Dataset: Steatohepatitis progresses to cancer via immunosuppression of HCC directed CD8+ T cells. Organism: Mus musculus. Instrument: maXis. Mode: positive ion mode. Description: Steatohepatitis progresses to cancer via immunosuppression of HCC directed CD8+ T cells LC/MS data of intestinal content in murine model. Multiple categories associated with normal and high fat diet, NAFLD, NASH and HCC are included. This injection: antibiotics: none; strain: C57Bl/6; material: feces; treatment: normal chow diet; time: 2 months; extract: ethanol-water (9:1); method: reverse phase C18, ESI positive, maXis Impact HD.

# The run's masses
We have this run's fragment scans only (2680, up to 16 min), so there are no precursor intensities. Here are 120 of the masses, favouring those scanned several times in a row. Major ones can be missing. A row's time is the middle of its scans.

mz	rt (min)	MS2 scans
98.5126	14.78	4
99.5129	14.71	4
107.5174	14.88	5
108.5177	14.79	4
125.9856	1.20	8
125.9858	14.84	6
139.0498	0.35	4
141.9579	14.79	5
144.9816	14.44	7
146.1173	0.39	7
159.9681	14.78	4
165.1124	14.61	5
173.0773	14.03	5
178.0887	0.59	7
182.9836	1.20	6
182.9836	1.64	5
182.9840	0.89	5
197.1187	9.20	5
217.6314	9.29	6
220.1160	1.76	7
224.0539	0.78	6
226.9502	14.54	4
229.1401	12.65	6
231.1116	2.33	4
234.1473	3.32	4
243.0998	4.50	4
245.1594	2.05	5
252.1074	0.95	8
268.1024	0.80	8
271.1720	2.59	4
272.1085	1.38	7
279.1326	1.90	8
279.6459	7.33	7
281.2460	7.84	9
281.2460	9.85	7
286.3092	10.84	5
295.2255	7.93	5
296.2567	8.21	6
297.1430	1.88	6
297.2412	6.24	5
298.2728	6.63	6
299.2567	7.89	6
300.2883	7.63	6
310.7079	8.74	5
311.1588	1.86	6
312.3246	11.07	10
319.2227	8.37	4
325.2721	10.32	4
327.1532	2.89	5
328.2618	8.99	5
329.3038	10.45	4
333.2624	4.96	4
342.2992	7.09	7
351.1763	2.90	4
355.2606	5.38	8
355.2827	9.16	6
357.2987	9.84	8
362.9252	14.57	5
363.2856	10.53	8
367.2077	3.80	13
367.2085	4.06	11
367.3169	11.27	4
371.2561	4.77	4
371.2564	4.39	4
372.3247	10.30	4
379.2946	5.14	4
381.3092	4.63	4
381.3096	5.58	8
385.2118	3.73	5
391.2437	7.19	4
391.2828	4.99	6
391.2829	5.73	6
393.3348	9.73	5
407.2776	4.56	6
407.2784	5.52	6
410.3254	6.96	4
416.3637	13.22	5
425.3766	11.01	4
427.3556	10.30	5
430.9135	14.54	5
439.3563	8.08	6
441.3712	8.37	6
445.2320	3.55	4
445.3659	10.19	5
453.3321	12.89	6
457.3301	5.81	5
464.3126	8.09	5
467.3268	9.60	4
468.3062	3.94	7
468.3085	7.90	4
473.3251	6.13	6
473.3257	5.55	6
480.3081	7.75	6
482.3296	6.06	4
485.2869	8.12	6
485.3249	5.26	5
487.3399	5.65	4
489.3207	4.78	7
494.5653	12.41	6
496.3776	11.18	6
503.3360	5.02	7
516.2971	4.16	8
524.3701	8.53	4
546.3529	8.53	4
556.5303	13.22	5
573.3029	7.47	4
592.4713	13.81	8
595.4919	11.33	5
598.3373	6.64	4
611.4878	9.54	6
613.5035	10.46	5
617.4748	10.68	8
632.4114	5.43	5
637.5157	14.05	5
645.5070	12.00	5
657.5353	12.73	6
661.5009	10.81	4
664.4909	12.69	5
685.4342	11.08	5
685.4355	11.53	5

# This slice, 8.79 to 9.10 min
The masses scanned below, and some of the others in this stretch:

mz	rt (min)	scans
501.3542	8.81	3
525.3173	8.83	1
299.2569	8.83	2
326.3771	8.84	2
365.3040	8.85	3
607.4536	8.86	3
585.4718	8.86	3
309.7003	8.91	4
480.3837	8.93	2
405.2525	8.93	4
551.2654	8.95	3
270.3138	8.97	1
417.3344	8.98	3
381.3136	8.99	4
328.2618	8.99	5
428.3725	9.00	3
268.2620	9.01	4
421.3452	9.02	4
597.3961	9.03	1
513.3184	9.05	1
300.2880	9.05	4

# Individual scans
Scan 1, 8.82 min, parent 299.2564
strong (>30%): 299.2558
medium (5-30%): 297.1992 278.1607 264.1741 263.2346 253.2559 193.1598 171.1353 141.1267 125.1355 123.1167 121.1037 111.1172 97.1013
Ion formula probably C18H35O3+.

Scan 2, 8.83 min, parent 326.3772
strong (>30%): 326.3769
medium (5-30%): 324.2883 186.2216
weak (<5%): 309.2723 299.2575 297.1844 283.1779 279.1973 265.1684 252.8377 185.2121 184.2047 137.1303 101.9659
[M]+ of C22H48N; a weak lead is Didecyl-dimethylammonium, CCCCCCCCCC[N+](C)(C)CCCCCCCCCC or something close to it.

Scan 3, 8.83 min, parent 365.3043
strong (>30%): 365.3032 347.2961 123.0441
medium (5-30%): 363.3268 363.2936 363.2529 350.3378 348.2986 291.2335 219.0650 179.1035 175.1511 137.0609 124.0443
Ion formula probably C23H41O3+.
Peak formulas, by exact mass: m/z 365.3032 precursor; m/z 347.2961 C23H39O2+; m/z 291.2335 C19H31O2+; m/z 123.0441 C7H7O2+

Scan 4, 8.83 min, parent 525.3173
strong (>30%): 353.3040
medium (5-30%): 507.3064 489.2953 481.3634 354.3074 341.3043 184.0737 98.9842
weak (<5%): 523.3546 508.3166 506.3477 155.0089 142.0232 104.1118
A weak lead: LPG 19:1, C25H49O9P, [M+H]+.
Peak formulas, by exact mass: m/z 507.3064 C25H48O8P+; m/z 489.2953 C25H46O7P+; m/z 353.3040 C22H41O3+; m/z 341.3043 C21H41O3+; m/z 155.0089 C3H8O5P+; m/z 98.9842 H4O4P+

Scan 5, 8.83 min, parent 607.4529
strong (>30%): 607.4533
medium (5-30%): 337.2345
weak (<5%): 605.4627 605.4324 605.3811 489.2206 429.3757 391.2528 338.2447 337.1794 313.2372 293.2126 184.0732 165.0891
Ion formula probably C34H64NaO7+.
Peak formulas, by exact mass: m/z 607.4533 precursor; m/z 313.2372 C18H33O4+; m/z 293.2126 C18H29O3+

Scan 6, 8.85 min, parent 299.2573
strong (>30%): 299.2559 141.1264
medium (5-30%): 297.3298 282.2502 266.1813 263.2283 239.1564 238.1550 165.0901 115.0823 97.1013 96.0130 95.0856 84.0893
Ion formula probably C18H35O3+. Some main peaks are unassigned, so the spectrum may be mixed.

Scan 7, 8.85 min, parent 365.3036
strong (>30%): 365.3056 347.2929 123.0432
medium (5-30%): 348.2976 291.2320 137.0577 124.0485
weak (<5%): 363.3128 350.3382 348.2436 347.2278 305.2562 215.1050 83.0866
Likely formula C23H40O3 ([M+H]+, ion C23H41O3+).
Possible structures for C23H40O3 [M+H]+ (probability): 5-[(2R)-2-hydroxyheptadecyl]benzene-1,3-diol, CCCCCCCCCCCCCCCC(O)Cc1cc(O)cc(O)c1 (4%); Hansfordiol A, CC(O)CCCCCCCCCCCCCCCc1cc(O)cc(O)c1 (3%); Hansfordiol C, CCC(O)CCCCCCCCCCCCCCc1cc(O)cc(O)c1 (3%); something else (90%)
Peak formulas, by exact mass: m/z 365.3056 precursor; m/z 347.2929 C23H39O2+; m/z 291.2320 C19H31O2+; m/z 137.0577 C8H9O2+; m/z 123.0432 C7H7O2+; m/z 83.0866 C6H11+

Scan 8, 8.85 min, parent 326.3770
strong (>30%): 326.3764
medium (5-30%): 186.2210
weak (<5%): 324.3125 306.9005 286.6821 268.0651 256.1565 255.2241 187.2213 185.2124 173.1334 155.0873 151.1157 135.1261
[M]+ of C22H48N; a weak lead is Didecyl-dimethylammonium, CCCCCCCCCC[N+](C)(C)CCCCCCCCCC or something close to it. Likely class: Organonitrogen compounds.
Peak formulas, by exact mass: m/z 326.3764 precursor; m/z 186.2210 C12H28N+

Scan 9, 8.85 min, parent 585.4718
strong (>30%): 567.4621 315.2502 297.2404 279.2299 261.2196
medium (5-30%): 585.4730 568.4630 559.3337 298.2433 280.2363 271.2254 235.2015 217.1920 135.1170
Ion formula probably C34H65O7+.
Peak formulas, by exact mass: m/z 585.4730 precursor; m/z 567.4621 C34H63O6+; m/z 315.2502 C18H35O4+; m/z 297.2404 C18H33O3+; m/z 279.2299 C18H31O2+; m/z 271.2254 C16H31O3+; m/z 261.2196 C18H29O+; m/z 217.1920 C16H25+; m/z 135.1170 C10H15+

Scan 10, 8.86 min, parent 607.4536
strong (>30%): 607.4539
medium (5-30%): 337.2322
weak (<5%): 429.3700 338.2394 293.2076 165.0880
Ion formula probably C34H64NaO7+.
Peak formulas, by exact mass: m/z 607.4539 precursor; m/z 429.3700 C27H50NaO2+; m/z 165.0880 C8H14NaO2+

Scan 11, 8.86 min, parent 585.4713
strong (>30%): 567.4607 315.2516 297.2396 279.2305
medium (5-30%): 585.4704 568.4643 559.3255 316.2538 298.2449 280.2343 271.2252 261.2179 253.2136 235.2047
Ion formula probably C34H65O7+.
Peak formulas, by exact mass: m/z 585.4704 precursor; m/z 567.4607 C34H63O6+; m/z 315.2516 C18H35O4+; m/z 297.2396 C18H33O3+; m/z 279.2305 C18H31O2+; m/z 271.2252 C16H31O3+; m/z 261.2179 C18H29O+; m/z 253.2136 C16H29O2+; m/z 235.2047 C16H27O+

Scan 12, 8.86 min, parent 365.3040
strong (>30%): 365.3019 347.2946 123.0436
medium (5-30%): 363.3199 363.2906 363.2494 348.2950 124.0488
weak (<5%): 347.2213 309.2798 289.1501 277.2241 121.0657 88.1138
Ion formula probably C23H41O3+. This scan alone may not settle the call.
Peak formulas, by exact mass: m/z 365.3019 precursor; m/z 347.2946 C23H39O2+; m/z 123.0436 C7H7O2+

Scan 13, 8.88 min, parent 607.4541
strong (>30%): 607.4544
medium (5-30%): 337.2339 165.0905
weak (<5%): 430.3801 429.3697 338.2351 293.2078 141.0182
Ion formula probably C34H64NaO7+.
Peak formulas, by exact mass: m/z 607.4544 precursor; m/z 429.3697 C27H50NaO2+; m/z 165.0905 C10H13O2+; m/z 141.0182 C6H5O4+

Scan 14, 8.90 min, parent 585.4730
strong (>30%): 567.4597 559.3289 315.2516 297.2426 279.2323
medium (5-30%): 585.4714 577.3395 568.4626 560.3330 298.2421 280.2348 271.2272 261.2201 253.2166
Ion formula probably C34H65O7+.
Peak formulas, by exact mass: m/z 585.4714 precursor; m/z 567.4597 C34H63O6+; m/z 315.2516 C18H35O4+; m/z 297.2426 C18H33O3+; m/z 279.2323 C18H31O2+; m/z 271.2272 C16H31O3+; m/z 261.2201 C18H29O+; m/z 253.2166 C16H29O2+

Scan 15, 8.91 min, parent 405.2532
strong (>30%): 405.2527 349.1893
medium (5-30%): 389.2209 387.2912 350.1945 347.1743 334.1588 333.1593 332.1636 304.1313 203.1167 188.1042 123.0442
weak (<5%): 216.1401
Ion formula probably C26H33N2O2+.
Possible structures for C26H32N2O2 [M+H]+ (probability): CCOc1ccc2c(c1)C(C)=CC(C)(C)N2c1cc(O)cc2c1NC(C)(C)C=C2C (16%); something else (84%)
Peak formulas, by exact mass: m/z 405.2527 precursor; m/z 389.2209 C25H29N2O2+; m/z 349.1893 C22H25N2O2+; m/z 347.1743 C22H23N2O2+; m/z 333.1593 C21H21N2O2+; m/z 332.1636 C22H22NO2+; m/z 304.1313 C20H18NO2+; m/z 203.1167 C12H15N2O+; m/z 188.1042 C12H14NO+; m/z 123.0442 C7H7O2+

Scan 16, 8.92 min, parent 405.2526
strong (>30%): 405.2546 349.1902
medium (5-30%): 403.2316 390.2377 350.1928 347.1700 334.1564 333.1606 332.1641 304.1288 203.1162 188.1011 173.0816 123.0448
Likely formula C26H32N2O2 ([M+H]+, ion C26H33N2O2+). This scan alone may not settle the call.
Peak formulas, by exact mass: m/z 405.2546 precursor; m/z 349.1902 C22H25N2O2+; m/z 347.1700 C22H23N2O2+; m/z 333.1606 C21H21N2O2+; m/z 332.1641 C22H22NO2+; m/z 304.1288 C20H18NO2+; m/z 203.1162 C12H15N2O+; m/z 123.0448 C7H7O2+

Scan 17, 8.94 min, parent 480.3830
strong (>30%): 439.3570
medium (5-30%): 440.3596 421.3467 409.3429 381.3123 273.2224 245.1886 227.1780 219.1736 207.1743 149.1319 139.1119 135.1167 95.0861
Tentative formulas, best first: C32H50NO2+, score 0.69. If C32H50NO2+: assigned product ions: 439.3570 C30H47O2+, 421.3467 C30H45O+, 409.3429 C29H45O+, 381.3123 C27H41O+, 273.2224 C19H29O+, 245.1886 C17H25O+, 227.1780 C17H23+, 219.1736 C15H23O+, 207.1743 C14H23O+, 149.1319 C11H17+, 139.1119 C9H15O+, 135.1167 C10H15+, 95.0861 C7H11+.

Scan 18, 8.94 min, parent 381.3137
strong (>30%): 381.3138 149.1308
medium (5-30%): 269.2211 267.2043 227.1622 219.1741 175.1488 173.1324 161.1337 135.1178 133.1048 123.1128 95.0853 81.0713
Ion formula probably C27H41O+. This scan alone may not settle the call.

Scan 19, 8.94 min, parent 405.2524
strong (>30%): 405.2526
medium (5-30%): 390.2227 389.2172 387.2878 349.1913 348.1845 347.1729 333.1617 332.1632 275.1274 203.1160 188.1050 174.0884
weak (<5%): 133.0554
Ion formula probably C26H33N2O2+. This scan alone may not settle the call.
Peak formulas, by exact mass: m/z 405.2526 precursor; m/z 389.2172 C25H29N2O2+; m/z 349.1913 C22H25N2O2+; m/z 347.1729 C22H23N2O2+; m/z 333.1617 C21H21N2O2+; m/z 332.1632 C22H22NO2+; m/z 203.1160 C12H15N2O+; m/z 188.1050 C12H14NO+

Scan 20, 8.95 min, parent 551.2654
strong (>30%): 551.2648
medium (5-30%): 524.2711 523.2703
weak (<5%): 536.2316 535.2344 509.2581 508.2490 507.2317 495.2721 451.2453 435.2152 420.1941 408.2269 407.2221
Precursor loses CO to 523.2703, C2H2O to 509.2581.

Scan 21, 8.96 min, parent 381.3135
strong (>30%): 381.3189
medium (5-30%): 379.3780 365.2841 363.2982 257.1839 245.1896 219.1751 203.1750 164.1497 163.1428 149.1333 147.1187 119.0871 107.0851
By mass alone: 149.1333 C11H17+.

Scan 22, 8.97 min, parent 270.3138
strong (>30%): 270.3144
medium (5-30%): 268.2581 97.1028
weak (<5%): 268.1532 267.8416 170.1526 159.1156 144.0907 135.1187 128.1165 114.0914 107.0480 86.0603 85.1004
Ion formula probably C18H40N+. This scan alone may not settle the call.

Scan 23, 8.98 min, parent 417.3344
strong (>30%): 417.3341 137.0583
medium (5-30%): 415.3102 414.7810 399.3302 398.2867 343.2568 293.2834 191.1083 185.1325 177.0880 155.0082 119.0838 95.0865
Ion formula probably C27H45O3+.
Peak formulas, by exact mass: m/z 417.3341 precursor; m/z 293.2834 C20H37O+; m/z 185.1325 C14H17+; m/z 137.0583 C8H9O2+; m/z 119.0838 C9H11+; m/z 95.0865 C7H11+

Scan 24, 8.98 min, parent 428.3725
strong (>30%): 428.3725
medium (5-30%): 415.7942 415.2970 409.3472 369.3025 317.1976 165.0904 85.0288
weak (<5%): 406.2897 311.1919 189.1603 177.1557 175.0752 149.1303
Ion formula probably C25H50NO4+.

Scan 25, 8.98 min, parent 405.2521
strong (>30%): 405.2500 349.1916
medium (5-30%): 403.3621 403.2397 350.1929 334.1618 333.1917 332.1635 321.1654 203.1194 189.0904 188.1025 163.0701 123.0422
Ion formula probably C26H33N2O2+. This scan alone may not settle the call.
Peak formulas, by exact mass: m/z 405.2500 precursor; m/z 349.1916 C22H25N2O2+; m/z 333.1917 C22H25N2O+; m/z 332.1635 C22H22NO2+; m/z 189.0904 C12H13O2+; m/z 123.0422 C7H7O2+

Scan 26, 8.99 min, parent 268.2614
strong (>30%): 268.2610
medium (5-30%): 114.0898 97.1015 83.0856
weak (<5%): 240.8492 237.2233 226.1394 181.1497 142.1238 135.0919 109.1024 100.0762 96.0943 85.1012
Ion formula probably C17H34NO+. This scan alone may not settle the call.

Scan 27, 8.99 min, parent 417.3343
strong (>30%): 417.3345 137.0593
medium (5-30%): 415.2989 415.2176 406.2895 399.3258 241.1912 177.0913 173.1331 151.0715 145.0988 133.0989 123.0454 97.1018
Ion formula probably C27H45O3+.
Peak formulas, by exact mass: m/z 417.3345 precursor; m/z 399.3258 C27H43O2+; m/z 241.1912 C18H25+; m/z 177.0913 C11H13O2+; m/z 173.1331 C13H17+; m/z 145.0988 C11H13+; m/z 137.0593 C8H9O2+; m/z 133.0989 C10H13+; m/z 97.1018 C7H13+

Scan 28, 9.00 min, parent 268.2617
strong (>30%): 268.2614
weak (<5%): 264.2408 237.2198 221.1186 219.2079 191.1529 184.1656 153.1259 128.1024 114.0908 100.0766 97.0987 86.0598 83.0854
Ion formula probably C17H34NO+. This scan alone may not settle the call.

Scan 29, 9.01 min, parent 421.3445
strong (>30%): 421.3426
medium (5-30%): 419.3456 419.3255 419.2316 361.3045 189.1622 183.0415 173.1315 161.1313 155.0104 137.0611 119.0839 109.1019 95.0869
The ion is C30H45O+. This scan alone may not settle the call.

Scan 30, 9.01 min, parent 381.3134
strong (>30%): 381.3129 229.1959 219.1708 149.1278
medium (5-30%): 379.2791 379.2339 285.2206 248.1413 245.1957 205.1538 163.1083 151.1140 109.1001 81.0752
Ion formula probably C27H41O+. This scan alone may not settle the call. Some main peaks are unassigned, so the spectrum may be mixed.

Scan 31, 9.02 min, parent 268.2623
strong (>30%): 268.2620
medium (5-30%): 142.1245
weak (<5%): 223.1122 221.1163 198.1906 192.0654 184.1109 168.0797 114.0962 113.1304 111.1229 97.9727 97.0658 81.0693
Ion formula probably C17H34NO+. This scan alone may not settle the call.

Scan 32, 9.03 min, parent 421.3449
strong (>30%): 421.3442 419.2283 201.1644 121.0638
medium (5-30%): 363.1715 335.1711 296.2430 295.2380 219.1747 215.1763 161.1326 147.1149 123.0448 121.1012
The ion is C30H45O+. This scan alone may not settle the call.

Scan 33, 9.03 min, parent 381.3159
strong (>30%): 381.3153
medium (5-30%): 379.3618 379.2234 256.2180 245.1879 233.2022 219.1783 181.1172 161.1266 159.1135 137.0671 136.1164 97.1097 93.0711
Ion formula probably C27H41O+. This scan alone may not settle the call.

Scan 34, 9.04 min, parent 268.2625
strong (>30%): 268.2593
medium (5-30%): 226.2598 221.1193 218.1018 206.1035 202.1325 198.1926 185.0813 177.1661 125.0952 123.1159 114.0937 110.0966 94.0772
Ion formula probably C17H34NO+. This scan alone may not settle the call.

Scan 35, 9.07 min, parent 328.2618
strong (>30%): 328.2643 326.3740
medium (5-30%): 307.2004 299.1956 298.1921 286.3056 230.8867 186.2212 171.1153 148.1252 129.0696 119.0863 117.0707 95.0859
By mass alone: 95.0859 C7H11+.

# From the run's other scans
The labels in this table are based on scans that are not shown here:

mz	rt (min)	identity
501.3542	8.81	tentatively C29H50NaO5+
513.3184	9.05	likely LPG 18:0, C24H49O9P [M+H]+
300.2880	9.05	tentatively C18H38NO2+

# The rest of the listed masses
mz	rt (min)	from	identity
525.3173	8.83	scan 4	tentatively LPG 19:1, C25H49O9P [M+H]+
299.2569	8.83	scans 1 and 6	tentatively C18H35O3+
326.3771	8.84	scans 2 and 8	tentatively Didecyl-dimethylammonium or an isomer, C22H48N [M]+, usually a lab contaminant
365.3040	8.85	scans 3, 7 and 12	probably C23H40O3 [M+H]+
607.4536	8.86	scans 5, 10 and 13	tentatively C34H64NaO7+
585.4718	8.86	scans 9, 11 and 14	tentatively C34H65O7+
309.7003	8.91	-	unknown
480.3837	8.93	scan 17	unknown
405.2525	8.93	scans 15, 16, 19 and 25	probably C26H32N2O2 [M+H]+
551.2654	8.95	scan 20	unknown
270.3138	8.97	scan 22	tentatively C18H40N+
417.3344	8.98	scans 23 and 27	tentatively C27H45O3+
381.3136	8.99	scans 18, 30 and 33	tentatively C27H41O+
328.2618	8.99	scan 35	unknown
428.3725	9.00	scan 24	tentatively C25H50NO4+
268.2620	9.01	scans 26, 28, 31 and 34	tentatively C17H34NO+
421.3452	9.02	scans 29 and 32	probably C30H45O+
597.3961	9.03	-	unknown